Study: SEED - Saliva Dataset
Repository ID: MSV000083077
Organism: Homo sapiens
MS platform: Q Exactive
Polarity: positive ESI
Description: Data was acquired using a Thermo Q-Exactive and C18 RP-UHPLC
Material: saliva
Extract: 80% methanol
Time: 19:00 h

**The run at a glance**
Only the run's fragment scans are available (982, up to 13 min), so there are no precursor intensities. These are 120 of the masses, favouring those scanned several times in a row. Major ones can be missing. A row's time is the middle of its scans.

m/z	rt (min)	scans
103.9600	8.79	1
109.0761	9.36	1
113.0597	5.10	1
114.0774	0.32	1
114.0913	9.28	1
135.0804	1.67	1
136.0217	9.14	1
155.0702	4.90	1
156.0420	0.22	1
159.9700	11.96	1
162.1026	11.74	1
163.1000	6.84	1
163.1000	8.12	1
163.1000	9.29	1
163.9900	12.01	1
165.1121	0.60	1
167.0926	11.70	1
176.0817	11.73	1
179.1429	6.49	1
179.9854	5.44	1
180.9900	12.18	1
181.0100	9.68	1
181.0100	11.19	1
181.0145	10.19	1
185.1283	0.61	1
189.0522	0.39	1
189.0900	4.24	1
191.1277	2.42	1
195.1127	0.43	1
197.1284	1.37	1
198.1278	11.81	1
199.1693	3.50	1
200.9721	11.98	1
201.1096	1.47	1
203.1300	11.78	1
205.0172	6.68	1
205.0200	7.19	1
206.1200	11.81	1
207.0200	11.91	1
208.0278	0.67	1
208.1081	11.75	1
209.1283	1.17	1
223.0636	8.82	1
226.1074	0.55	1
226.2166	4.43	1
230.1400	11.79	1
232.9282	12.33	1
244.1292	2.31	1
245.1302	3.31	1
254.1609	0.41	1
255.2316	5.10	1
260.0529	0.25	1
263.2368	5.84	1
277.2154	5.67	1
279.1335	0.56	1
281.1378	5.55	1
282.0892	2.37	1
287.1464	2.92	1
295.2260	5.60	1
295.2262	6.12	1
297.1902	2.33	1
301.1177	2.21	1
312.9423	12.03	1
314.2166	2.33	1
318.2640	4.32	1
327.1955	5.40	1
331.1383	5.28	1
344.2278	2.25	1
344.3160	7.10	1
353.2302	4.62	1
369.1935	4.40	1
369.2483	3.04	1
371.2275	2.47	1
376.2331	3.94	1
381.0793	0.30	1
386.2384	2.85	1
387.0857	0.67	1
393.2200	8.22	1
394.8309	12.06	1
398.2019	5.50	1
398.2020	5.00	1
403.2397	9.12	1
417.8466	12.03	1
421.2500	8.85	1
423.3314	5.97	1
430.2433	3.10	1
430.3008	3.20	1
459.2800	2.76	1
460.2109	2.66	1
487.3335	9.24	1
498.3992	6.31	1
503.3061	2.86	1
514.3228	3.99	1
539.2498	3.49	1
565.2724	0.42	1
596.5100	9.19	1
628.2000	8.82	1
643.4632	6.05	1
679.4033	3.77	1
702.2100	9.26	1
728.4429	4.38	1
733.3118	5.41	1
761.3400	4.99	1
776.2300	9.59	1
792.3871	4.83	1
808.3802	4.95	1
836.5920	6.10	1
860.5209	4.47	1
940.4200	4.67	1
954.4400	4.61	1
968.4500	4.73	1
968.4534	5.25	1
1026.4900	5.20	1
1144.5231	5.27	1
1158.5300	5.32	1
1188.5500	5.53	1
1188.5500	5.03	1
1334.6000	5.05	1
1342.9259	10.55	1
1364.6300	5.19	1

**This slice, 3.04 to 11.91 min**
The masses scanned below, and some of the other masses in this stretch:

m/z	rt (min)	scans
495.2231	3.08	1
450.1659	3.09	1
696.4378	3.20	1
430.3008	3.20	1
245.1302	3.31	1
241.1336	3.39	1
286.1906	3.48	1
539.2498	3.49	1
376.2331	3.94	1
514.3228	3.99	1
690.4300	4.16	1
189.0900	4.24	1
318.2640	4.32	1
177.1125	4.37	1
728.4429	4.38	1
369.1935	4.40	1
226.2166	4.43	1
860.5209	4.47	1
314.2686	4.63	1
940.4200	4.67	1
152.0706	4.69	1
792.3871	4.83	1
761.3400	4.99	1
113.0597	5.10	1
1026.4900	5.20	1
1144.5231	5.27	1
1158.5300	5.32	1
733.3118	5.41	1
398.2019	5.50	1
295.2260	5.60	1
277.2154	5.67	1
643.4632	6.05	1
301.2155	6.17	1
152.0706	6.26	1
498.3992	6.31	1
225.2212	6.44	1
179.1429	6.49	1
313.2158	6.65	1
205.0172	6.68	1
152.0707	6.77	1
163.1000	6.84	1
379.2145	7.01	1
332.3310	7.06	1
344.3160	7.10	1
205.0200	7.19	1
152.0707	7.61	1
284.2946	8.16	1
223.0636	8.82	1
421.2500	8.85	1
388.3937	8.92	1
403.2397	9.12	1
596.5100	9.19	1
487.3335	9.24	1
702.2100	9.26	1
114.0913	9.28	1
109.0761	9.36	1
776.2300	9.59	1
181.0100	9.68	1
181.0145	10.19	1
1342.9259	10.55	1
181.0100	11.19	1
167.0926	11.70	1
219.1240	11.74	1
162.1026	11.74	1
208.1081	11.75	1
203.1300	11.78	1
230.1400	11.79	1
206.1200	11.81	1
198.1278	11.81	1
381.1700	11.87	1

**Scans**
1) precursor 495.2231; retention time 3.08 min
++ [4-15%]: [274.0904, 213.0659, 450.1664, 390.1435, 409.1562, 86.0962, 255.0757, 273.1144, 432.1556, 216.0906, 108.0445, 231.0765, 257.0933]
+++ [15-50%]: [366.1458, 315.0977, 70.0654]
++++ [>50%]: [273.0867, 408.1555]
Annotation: Ion formula probably C26H31N4O6+. Confidence 0.73.
Peak assignments: m/z 70.0654 C4H8N+; m/z 86.0962 C5H12N+; m/z 108.0445 C6H6NO+; m/z 213.0659 C12H9N2O2+; m/z 231.0765 C12H11N2O3+; m/z 255.0757 C14H11N2O3+; m/z 257.0933 C14H13N2O3+; m/z 273.0867 C14H13N2O4+; m/z 273.1144 C17H13N4+; m/z 315.0977 C16H15N2O5+ loss of C10H16N2O; m/z 366.1458 C20H20N3O4+ loss of C6H11NO2; m/z 390.1435 C22H20N3O4+ loss of C4H11NO2; m/z 408.1555 C22H22N3O5+ loss of C4H9NO; m/z 432.1556 C24H22N3O5+; m/z 450.1664 C24H24N3O6+ loss of C2H7N

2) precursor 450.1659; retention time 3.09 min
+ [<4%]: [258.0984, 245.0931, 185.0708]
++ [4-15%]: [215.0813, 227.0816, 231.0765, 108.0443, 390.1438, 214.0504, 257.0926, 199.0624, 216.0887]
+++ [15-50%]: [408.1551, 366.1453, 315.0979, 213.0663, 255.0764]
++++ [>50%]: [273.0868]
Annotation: Ion C24H24N3O6+, likely [M+H]+ of C24H23N3O6; structure open. Confidence 0.76.
Peak assignments: m/z 108.0443 C6H6NO+; m/z 213.0663 C12H9N2O2+; m/z 214.0504 C12H8NO3+; m/z 215.0813 C12H11N2O2+; m/z 227.0816 C13H11N2O2+; m/z 231.0765 C12H11N2O3+; m/z 255.0764 C14H11N2O3+ loss of C10H13NO3; m/z 257.0926 C14H13N2O3+ loss of C10H11NO3; m/z 273.0868 C14H13N2O4+ loss of C10H11NO2; m/z 315.0979 C16H15N2O5+ loss of C8H9NO; m/z 366.1453 C20H20N3O4+ loss of C4H4O2; m/z 390.1438 C22H20N3O4+ loss of C2H4O2; m/z 408.1551 C22H22N3O5+ loss of C2H2O
Candidates for C24H23N3O6 [M+H]+, with the chance of each: 0.08 CC(=O)Nc1ccc(Oc2cc(NC(C)=O)cc(Oc3ccc(NC(C)=O)cc3)c2O)cc1; 0.06 COc1cc2c(cc1OC)-c1cc(N(C(C)=O)c3ccc4c(c3)OCCO4)nc(=O)n1CC2; 0.86 not listed

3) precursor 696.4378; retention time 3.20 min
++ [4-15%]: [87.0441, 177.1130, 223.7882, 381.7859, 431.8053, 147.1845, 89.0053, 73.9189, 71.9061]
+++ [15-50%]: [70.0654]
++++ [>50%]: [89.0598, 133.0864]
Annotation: The ion is C30H66NO16+. Confidence 0.99.
Peak assignments: m/z 87.0441 C4H7O2+; m/z 89.0598 C4H9O2+; m/z 133.0864 C6H13O3+; m/z 177.1130 C8H17O4+

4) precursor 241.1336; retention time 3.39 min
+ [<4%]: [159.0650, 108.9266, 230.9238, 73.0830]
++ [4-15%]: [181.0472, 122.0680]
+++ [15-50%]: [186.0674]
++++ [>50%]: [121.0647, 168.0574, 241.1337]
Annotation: Ion C15H17N2O+, likely [M+H]+ of C15H16N2O; structure open. Confidence 0.88.
Peak assignments: m/z 121.0647 C8H9O+ loss of C7H8N2; m/z 168.0574 C12H8O+•; m/z 241.1337 C15H17N2O+ precursor

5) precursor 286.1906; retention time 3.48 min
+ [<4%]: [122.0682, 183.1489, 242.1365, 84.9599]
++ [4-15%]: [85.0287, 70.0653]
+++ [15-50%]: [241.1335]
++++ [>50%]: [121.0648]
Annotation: Best structure, with high confidence: Mepyramine, COc1ccc(CN(CCN(C)C)c2ccccn2)cc1 (C17H23N3O, [M+H]+). Confidence 1.00. Likely class: Phenol ethers.
Peak assignments: m/z 70.0653 C4H8N+; m/z 121.0648 C8H9O+ methoxybenzyl; m/z 241.1335 C15H17N2O+ loss of C2H7N
Candidates for C17H23N3O [M+H]+, with the chance of each: 1.00 Mepyramine, COc1ccc(CN(CCN(C)C)c2ccccn2)cc1; 0.00 not listed

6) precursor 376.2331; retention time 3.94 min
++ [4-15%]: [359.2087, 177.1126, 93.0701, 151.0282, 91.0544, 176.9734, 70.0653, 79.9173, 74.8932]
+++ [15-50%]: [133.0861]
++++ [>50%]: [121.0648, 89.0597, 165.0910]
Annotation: The ion is C18H34NO7+. Confidence 1.00. Likely class: Phenol ethers.
Peak assignments: m/z 89.0597 C4H9O2+; m/z 91.0544 C7H7+; m/z 93.0701 C7H9+; m/z 121.0648 C8H9O+; m/z 133.0861 C6H13O3+; m/z 165.0910 C10H13O2+; m/z 177.1126 C8H17O4+ loss of C10H17NO3

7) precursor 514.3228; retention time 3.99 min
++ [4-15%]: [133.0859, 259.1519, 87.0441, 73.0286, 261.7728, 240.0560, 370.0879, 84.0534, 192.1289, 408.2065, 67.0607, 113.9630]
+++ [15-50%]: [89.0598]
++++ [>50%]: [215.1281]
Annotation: Ion C23H48NO11+, likely [M+NH4]+ of C23H44O11; structure open. Confidence 0.94.
Peak assignments: m/z 73.0286 C3H5O2+; m/z 87.0441 C4H7O2+; m/z 89.0598 C4H9O2+; m/z 133.0859 C6H13O3+; m/z 215.1281 C11H19O4+

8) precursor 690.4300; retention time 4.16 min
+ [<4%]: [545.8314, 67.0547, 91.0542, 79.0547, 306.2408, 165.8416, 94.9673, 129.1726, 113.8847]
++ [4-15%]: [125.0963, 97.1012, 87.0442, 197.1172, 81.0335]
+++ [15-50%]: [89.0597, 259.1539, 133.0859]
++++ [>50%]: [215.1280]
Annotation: Ion C31H64NO15+, likely [M+NH4]+ of C31H60O15; structure open. Confidence 0.94.
Peak assignments: m/z 81.0335 C5H5O+; m/z 87.0442 C4H7O2+; m/z 89.0597 C4H9O2+; m/z 97.1012 C7H13+; m/z 125.0963 C8H13O+; m/z 133.0859 C6H13O3+; m/z 197.1172 C11H17O3+; m/z 215.1280 C11H19O4+; m/z 259.1539 C13H23O5+
Candidates for C31H60O15 [M+NH4]+, with the chance of each: 0.20 O=C(O)CCCCCCCC(=O)OCCOCCOCCOCCOCCOCCOCCOCCOCCOCCOCCO (in silico); 0.80 not listed

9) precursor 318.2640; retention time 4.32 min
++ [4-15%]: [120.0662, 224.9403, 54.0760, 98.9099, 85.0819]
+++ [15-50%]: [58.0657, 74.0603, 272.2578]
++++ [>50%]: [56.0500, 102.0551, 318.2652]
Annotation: Ion C17H36NO4+, likely [M+H]+ of C17H35NO4; structure open. Confidence 0.99.
Peak assignments: m/z 56.0500 C3H6N+; m/z 58.0657 C3H8N+; m/z 74.0603 C3H8NO+; m/z 102.0551 C4H8NO2+; m/z 120.0662 C4H10NO3+ loss of C13H26O; m/z 272.2578 C16H34NO2+ loss of CH2O2; m/z 318.2652 C17H36NO4+ precursor

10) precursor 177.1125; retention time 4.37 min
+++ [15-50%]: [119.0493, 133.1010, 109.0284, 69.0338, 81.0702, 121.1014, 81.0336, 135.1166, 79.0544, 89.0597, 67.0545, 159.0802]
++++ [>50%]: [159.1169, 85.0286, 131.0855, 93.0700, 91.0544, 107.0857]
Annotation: Ion formula probably C8H17O4+.

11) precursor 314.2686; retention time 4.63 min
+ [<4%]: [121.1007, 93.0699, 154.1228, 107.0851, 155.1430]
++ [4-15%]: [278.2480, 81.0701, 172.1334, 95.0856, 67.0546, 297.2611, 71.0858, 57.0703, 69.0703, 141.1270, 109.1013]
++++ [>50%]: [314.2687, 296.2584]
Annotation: Level 3: related to the [M+H]+ ion of 2-hydroxypentadecanal oxime, CCCCCCCCCCCCCC(O)C=NO, with +C3H4O (+56.0262 Da). (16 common, 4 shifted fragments) Ion C18H36NO3+, neutral C18H35NO3. The scaffold is a hypothesis.
Peak assignments: m/z 57.0703 C4H9+; m/z 67.0546 C5H7+; m/z 69.0703 C5H9+; m/z 71.0858 C5H11+; m/z 81.0701 C6H9+; m/z 93.0699 C7H9+; m/z 95.0856 C7H11+; m/z 107.0851 C8H11+; m/z 109.1013 C8H13+; m/z 121.1007 C9H13+; m/z 141.1270 C9H17O+ loss of C9H19NO2; m/z 154.1228 C9H16NO+ loss of C9H20O2; m/z 278.2480 C18H32NO+ loss of 2 H2O; m/z 296.2584 C18H34NO2+ loss of H2O; m/z 314.2687 C18H36NO3+ precursor

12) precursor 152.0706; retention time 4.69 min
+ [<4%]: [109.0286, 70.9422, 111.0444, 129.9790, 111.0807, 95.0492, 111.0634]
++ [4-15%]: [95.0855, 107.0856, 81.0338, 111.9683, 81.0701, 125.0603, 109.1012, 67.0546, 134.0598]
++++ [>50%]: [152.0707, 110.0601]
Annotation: Ion C8H10NO2+, likely [M+H]+ of C8H9NO2; structure open. Confidence 0.82.
Peak assignments: m/z 67.0546 C5H7+ loss of C3H3NO2; m/z 81.0338 C5H5O+ loss of C3H5NO; m/z 81.0701 C6H9+ loss of C2HNO2; m/z 109.0286 C6H5O2+ loss of C2H5N; m/z 110.0601 C6H8NO+ loss of C2H2O; m/z 111.0444 C6H7O2+ loss of C2H3N; m/z 125.0603 C7H9O2+ loss of HCN; m/z 134.0598 C8H8NO+ loss of H2O; m/z 152.0707 C8H10NO2+ precursor
Candidates for C8H9NO2 [M+H]+, with the chance of each: 0.25 Acetaminophen, CC(=O)Nc1ccc(O)cc1; 0.13 3-Acetamidophenol, CC(=O)Nc1cccc(O)c1; 0.03 N-(6-oxocyclohexa-1,4-dien-1-yl)acetamide, CC(=O)NC1=CCC=CC1=O; 0.59 not listed

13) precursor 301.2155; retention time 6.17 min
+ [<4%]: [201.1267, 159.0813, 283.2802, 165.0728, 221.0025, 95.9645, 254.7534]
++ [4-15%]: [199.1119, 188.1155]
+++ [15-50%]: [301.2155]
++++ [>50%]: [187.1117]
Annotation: Ion C20H29O2+, likely [M+H]+ of C20H28O2; structure open. Confidence 0.99. Likely class: Prenol lipids.
Peak assignments: m/z 187.1117 C13H15O+ loss of C7H14O; m/z 199.1119 C14H15O+ loss of C6H14O; m/z 301.2155 C20H29O2+ precursor
Candidates for C20H28O2 [M+H]+, with the chance of each: 0.21 Spruceanol, C=Cc1c(C)c(O)cc2c1CCC1C2(C)CCC(O)C1(C)C; 0.13 CCc1c(C)ccc2c1C(=O)CC1C2(C)CCC(O)C1(C)C; 0.04 Sugikurojin A, CC(C)c1cc2c(cc1O)C1(C)CCCC(C)(CO)C1C=C2; 0.03 7-oxodehydroabietinol, CC(C)c1ccc2c(c1)C(=O)CC1C(C)(CO)CCCC21C; 0.59 not listed

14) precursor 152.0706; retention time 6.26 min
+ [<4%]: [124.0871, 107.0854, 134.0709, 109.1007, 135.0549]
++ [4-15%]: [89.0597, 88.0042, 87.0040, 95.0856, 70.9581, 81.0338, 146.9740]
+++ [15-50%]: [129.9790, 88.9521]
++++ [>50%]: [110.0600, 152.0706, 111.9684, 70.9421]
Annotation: Ion C8H10NO2+, likely [M+H]+ of C8H9NO2; structure open.

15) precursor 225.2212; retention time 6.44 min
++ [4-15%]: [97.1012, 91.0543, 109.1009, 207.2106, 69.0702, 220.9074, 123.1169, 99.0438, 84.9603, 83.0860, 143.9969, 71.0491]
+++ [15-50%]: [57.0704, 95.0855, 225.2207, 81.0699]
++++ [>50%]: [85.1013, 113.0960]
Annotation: The ion is C15H29O+. Confidence 0.99.
Peak assignments: m/z 57.0704 C4H9+ loss of C11H20O; m/z 69.0702 C5H9+ loss of C10H20O; m/z 71.0491 C4H7O+ loss of C11H22; m/z 81.0699 C6H9+ loss of C9H20O; m/z 83.0860 C6H11+ loss of C9H18O; m/z 85.1013 C6H13+ loss of C9H16O; m/z 95.0855 C7H11+ loss of C8H18O; m/z 97.1012 C7H13+ loss of C8H16O; m/z 109.1009 C8H13+ loss of C7H16O; m/z 113.0960 C7H13O+ loss of C8H16; m/z 123.1169 C9H15+ loss of C6H14O; m/z 207.2106 C15H27+ loss of H2O; m/z 225.2207 C15H29O+ precursor

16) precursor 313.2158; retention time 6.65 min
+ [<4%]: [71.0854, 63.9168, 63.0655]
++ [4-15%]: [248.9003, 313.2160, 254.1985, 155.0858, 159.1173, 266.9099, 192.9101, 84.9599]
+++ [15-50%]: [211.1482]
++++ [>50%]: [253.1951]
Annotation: The ion is C21H29O2+. Confidence 1.00. Likely class: Prenol lipids.
Peak assignments: m/z 155.0858 C12H11+ loss of C9H18O2; m/z 159.1173 C12H15+ loss of C9H14O2; m/z 211.1482 C16H19+ loss of C5H10O2; m/z 253.1951 C19H25+ loss of C2H4O2; m/z 313.2160 C21H29O2+ precursor

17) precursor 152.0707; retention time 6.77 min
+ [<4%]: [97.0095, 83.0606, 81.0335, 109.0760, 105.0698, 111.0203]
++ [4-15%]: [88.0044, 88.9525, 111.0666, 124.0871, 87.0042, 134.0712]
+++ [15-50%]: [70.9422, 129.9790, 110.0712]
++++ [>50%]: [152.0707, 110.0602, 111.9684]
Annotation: Ion C8H10NO2+, likely [M+H]+ of C8H9NO2; structure open.

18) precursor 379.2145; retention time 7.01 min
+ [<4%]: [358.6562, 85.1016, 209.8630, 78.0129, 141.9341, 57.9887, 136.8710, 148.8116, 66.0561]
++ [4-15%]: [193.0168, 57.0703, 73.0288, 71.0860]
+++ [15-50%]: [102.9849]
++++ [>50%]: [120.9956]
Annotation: Ion C18H35O6S+, likely [M+H]+ of C18H34O6S; structure open. Confidence 0.90. Likely class: Carboxylic acids and derivatives.
Peak assignments: m/z 57.0703 C4H9+; m/z 71.0860 C5H11+; m/z 73.0288 C3H5O2+; m/z 102.9849 C3H3O2S+; m/z 120.9956 C3H5O3S+; m/z 193.0168 C6H9O5S+ loss of C12H26O
Candidates for C18H34O6S [M+H]+, with the chance of each: 0.22 CCCCCCCCCCCCOC(=O)CCS(=O)(=O)CCC(=O)O (in silico); 0.78 not listed

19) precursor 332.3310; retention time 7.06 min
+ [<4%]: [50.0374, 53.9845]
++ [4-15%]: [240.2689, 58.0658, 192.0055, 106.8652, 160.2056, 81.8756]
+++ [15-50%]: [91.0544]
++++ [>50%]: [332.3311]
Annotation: Benzyl-dimethyl-tetradecylammonium, CCCCCCCCCCCCCC[N+](C)(C)Cc1ccccc1 or a close isomer (C23H42N, [M]+). Confidence 0.92. Likely class: Benzene and substituted derivatives. A better scan would help confirm this.
Peak assignments: m/z 58.0658 C3H8N+; m/z 91.0544 C7H7+; m/z 240.2689 C16H34N+ loss of C7H8; m/z 332.3311 C23H42N+ precursor

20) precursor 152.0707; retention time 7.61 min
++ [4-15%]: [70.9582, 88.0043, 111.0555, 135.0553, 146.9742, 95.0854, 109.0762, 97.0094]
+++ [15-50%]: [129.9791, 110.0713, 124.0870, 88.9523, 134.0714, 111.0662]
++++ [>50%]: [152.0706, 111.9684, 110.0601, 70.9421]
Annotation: Ion C8H10NO2+, likely [M+H]+ of C8H9NO2; structure open.

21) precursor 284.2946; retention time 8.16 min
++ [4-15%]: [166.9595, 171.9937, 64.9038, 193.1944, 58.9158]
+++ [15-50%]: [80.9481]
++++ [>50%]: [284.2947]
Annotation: Ion formula probably C18H38NO+.

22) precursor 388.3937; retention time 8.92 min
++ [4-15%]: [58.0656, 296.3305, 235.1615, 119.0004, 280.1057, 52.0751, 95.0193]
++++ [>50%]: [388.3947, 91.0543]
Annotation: N-Benzyldimethylstearyl ammonium, CCCCCCCCCCCCCCCCCC[N+](C)(C)Cc1ccccc1 or a close isomer (C27H50N, [M]+). Confidence 0.93. Likely class: Benzene and substituted derivatives.
Peak assignments: m/z 58.0656 C3H8N+; m/z 91.0543 C7H7+; m/z 296.3305 C20H42N+ loss of C7H8; m/z 388.3947 C27H50N+ precursor
Candidates for C27H50N [M]+, with the chance of each: 0.47 N-Benzyldimethylstearyl ammonium, CCCCCCCCCCCCCCCCCC[N+](C)(C)Cc1ccccc1; 0.53 not listed

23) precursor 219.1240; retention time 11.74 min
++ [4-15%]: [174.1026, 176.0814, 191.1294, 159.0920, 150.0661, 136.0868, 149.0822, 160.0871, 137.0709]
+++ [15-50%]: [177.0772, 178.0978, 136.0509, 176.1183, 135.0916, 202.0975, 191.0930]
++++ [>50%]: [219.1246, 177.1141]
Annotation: Ion formula probably C11H15N4O+. Confidence 0.81.
Peak assignments: m/z 135.0916 C8H11N2+ loss of C3H4N2O; m/z 136.0509 C6H6N3O+ loss of C5H9N; m/z 136.0868 C7H10N3+ loss of C4H5NO; m/z 137.0709 C7H9N2O+ loss of C4H6N2; m/z 149.0822 C7H9N4+ loss of C4H6O; m/z 150.0661 C7H8N3O+ loss of C4H7N; m/z 159.0920 C10H11N2+ loss of CH4N2O; m/z 160.0871 C9H10N3+ loss of C2H5NO; m/z 174.1026 C10H12N3+ loss of CH3NO; m/z 176.0814 C9H10N3O+ loss of C2H5N; m/z 176.1183 C10H14N3+ loss of HNCO; m/z 177.0772 C8H9N4O+ loss of C3H6; m/z 178.0978 C9H12N3O+ loss of C2H3N; m/z 191.0930 C9H11N4O+ loss of C2H4; m/z 191.1294 C10H15N4+ loss of CO; m/z 202.0975 C11H12N3O+ loss of NH3; m/z 219.1246 C11H15N4O+ precursor

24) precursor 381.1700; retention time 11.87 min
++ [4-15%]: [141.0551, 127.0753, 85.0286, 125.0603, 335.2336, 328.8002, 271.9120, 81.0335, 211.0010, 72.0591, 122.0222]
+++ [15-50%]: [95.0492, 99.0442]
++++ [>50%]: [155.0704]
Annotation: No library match. Candidate ion formulas, none certain: C23H25O5+ 0.86. If right, neutral C23H24O5, [M+H]+. Assuming C23H25O5+: peaks explained: 155.0704 C8H11O3+, 141.0551 C7H9O3+, 127.0753 C7H11O2+, 125.0603 C7H9O2+, 99.0442 C5H7O2+, 95.0492 C6H7O+, 85.0286 C4H5O2+, 81.0335 C5H5O+.

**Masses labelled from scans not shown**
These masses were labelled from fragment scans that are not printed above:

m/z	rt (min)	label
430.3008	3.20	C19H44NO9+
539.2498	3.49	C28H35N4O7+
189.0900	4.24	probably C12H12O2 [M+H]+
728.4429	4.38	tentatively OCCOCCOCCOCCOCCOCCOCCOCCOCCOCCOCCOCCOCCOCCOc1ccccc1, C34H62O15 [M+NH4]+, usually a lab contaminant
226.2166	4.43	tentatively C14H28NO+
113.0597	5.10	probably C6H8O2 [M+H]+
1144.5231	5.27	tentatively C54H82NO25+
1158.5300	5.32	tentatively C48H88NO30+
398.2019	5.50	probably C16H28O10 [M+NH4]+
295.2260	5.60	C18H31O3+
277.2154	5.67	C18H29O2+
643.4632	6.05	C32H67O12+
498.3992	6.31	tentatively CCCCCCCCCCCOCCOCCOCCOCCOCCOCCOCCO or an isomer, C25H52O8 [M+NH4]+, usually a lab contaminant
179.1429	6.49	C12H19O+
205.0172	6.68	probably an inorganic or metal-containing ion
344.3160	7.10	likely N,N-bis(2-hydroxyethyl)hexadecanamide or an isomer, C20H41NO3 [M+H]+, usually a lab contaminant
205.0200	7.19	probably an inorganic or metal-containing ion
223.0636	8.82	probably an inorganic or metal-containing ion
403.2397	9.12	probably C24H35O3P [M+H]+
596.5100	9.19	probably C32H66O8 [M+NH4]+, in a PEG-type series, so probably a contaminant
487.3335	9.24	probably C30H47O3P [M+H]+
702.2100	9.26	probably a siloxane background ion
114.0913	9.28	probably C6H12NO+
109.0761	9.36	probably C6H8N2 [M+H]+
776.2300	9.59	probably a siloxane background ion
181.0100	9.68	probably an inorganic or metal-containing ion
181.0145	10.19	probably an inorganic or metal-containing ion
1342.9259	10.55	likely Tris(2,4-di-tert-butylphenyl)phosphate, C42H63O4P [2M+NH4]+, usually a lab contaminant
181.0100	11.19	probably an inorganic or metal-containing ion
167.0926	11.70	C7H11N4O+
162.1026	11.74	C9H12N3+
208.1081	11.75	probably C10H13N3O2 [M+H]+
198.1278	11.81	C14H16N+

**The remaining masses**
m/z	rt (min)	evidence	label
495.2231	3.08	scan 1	tentatively C26H31N4O6+
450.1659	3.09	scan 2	probably C24H23N3O6 [M+H]+
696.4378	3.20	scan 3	C30H66NO16+, in a PEG-type series, so probably a contaminant
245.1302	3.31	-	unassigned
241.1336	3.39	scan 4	probably C15H16N2O [M+H]+
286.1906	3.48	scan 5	Mepyramine, C17H23N3O [M+H]+
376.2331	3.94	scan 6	C18H34NO7+
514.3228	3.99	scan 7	probably C23H44O11 [M+NH4]+
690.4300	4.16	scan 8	probably C31H60O15 [M+NH4]+
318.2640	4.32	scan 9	probably C17H35NO4 [M+H]+
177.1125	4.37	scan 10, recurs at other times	tentatively C8H17O4+ (perhaps background, or a peak's tail)
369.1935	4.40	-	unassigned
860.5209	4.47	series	probably a PEG-type polymer or detergent, in a series 44.026 Da apart in neutral mass
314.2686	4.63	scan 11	probably C18H35NO3 [M+H]+
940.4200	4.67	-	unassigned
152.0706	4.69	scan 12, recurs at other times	probably C8H9NO2 [M+H]+ (perhaps background, or a peak's tail)
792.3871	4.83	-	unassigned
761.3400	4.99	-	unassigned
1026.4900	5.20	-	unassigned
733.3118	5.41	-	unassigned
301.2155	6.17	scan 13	probably C20H28O2 [M+H]+
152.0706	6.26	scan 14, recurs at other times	probably C8H9NO2 [M+H]+ (perhaps background, or a peak's tail)
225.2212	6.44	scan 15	C15H29O+
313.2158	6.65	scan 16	C21H29O2+
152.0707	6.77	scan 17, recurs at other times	probably C8H9NO2 [M+H]+ (perhaps background, or a peak's tail)
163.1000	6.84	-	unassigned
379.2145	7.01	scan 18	probably C18H34O6S [M+H]+
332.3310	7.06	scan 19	likely Benzyl-dimethyl-tetradecylammonium or an isomer, C23H42N [M]+, usually a lab contaminant
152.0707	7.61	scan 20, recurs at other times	probably C8H9NO2 [M+H]+ (perhaps background, or a peak's tail)
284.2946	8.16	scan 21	tentatively C18H38NO+
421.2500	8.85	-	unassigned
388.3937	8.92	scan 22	N-Benzyldimethylstearyl ammonium or an isomer, C27H50N [M]+, usually a lab contaminant
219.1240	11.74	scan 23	tentatively C11H15N4O+
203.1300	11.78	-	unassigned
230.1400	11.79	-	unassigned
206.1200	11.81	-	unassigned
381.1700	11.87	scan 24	unassigned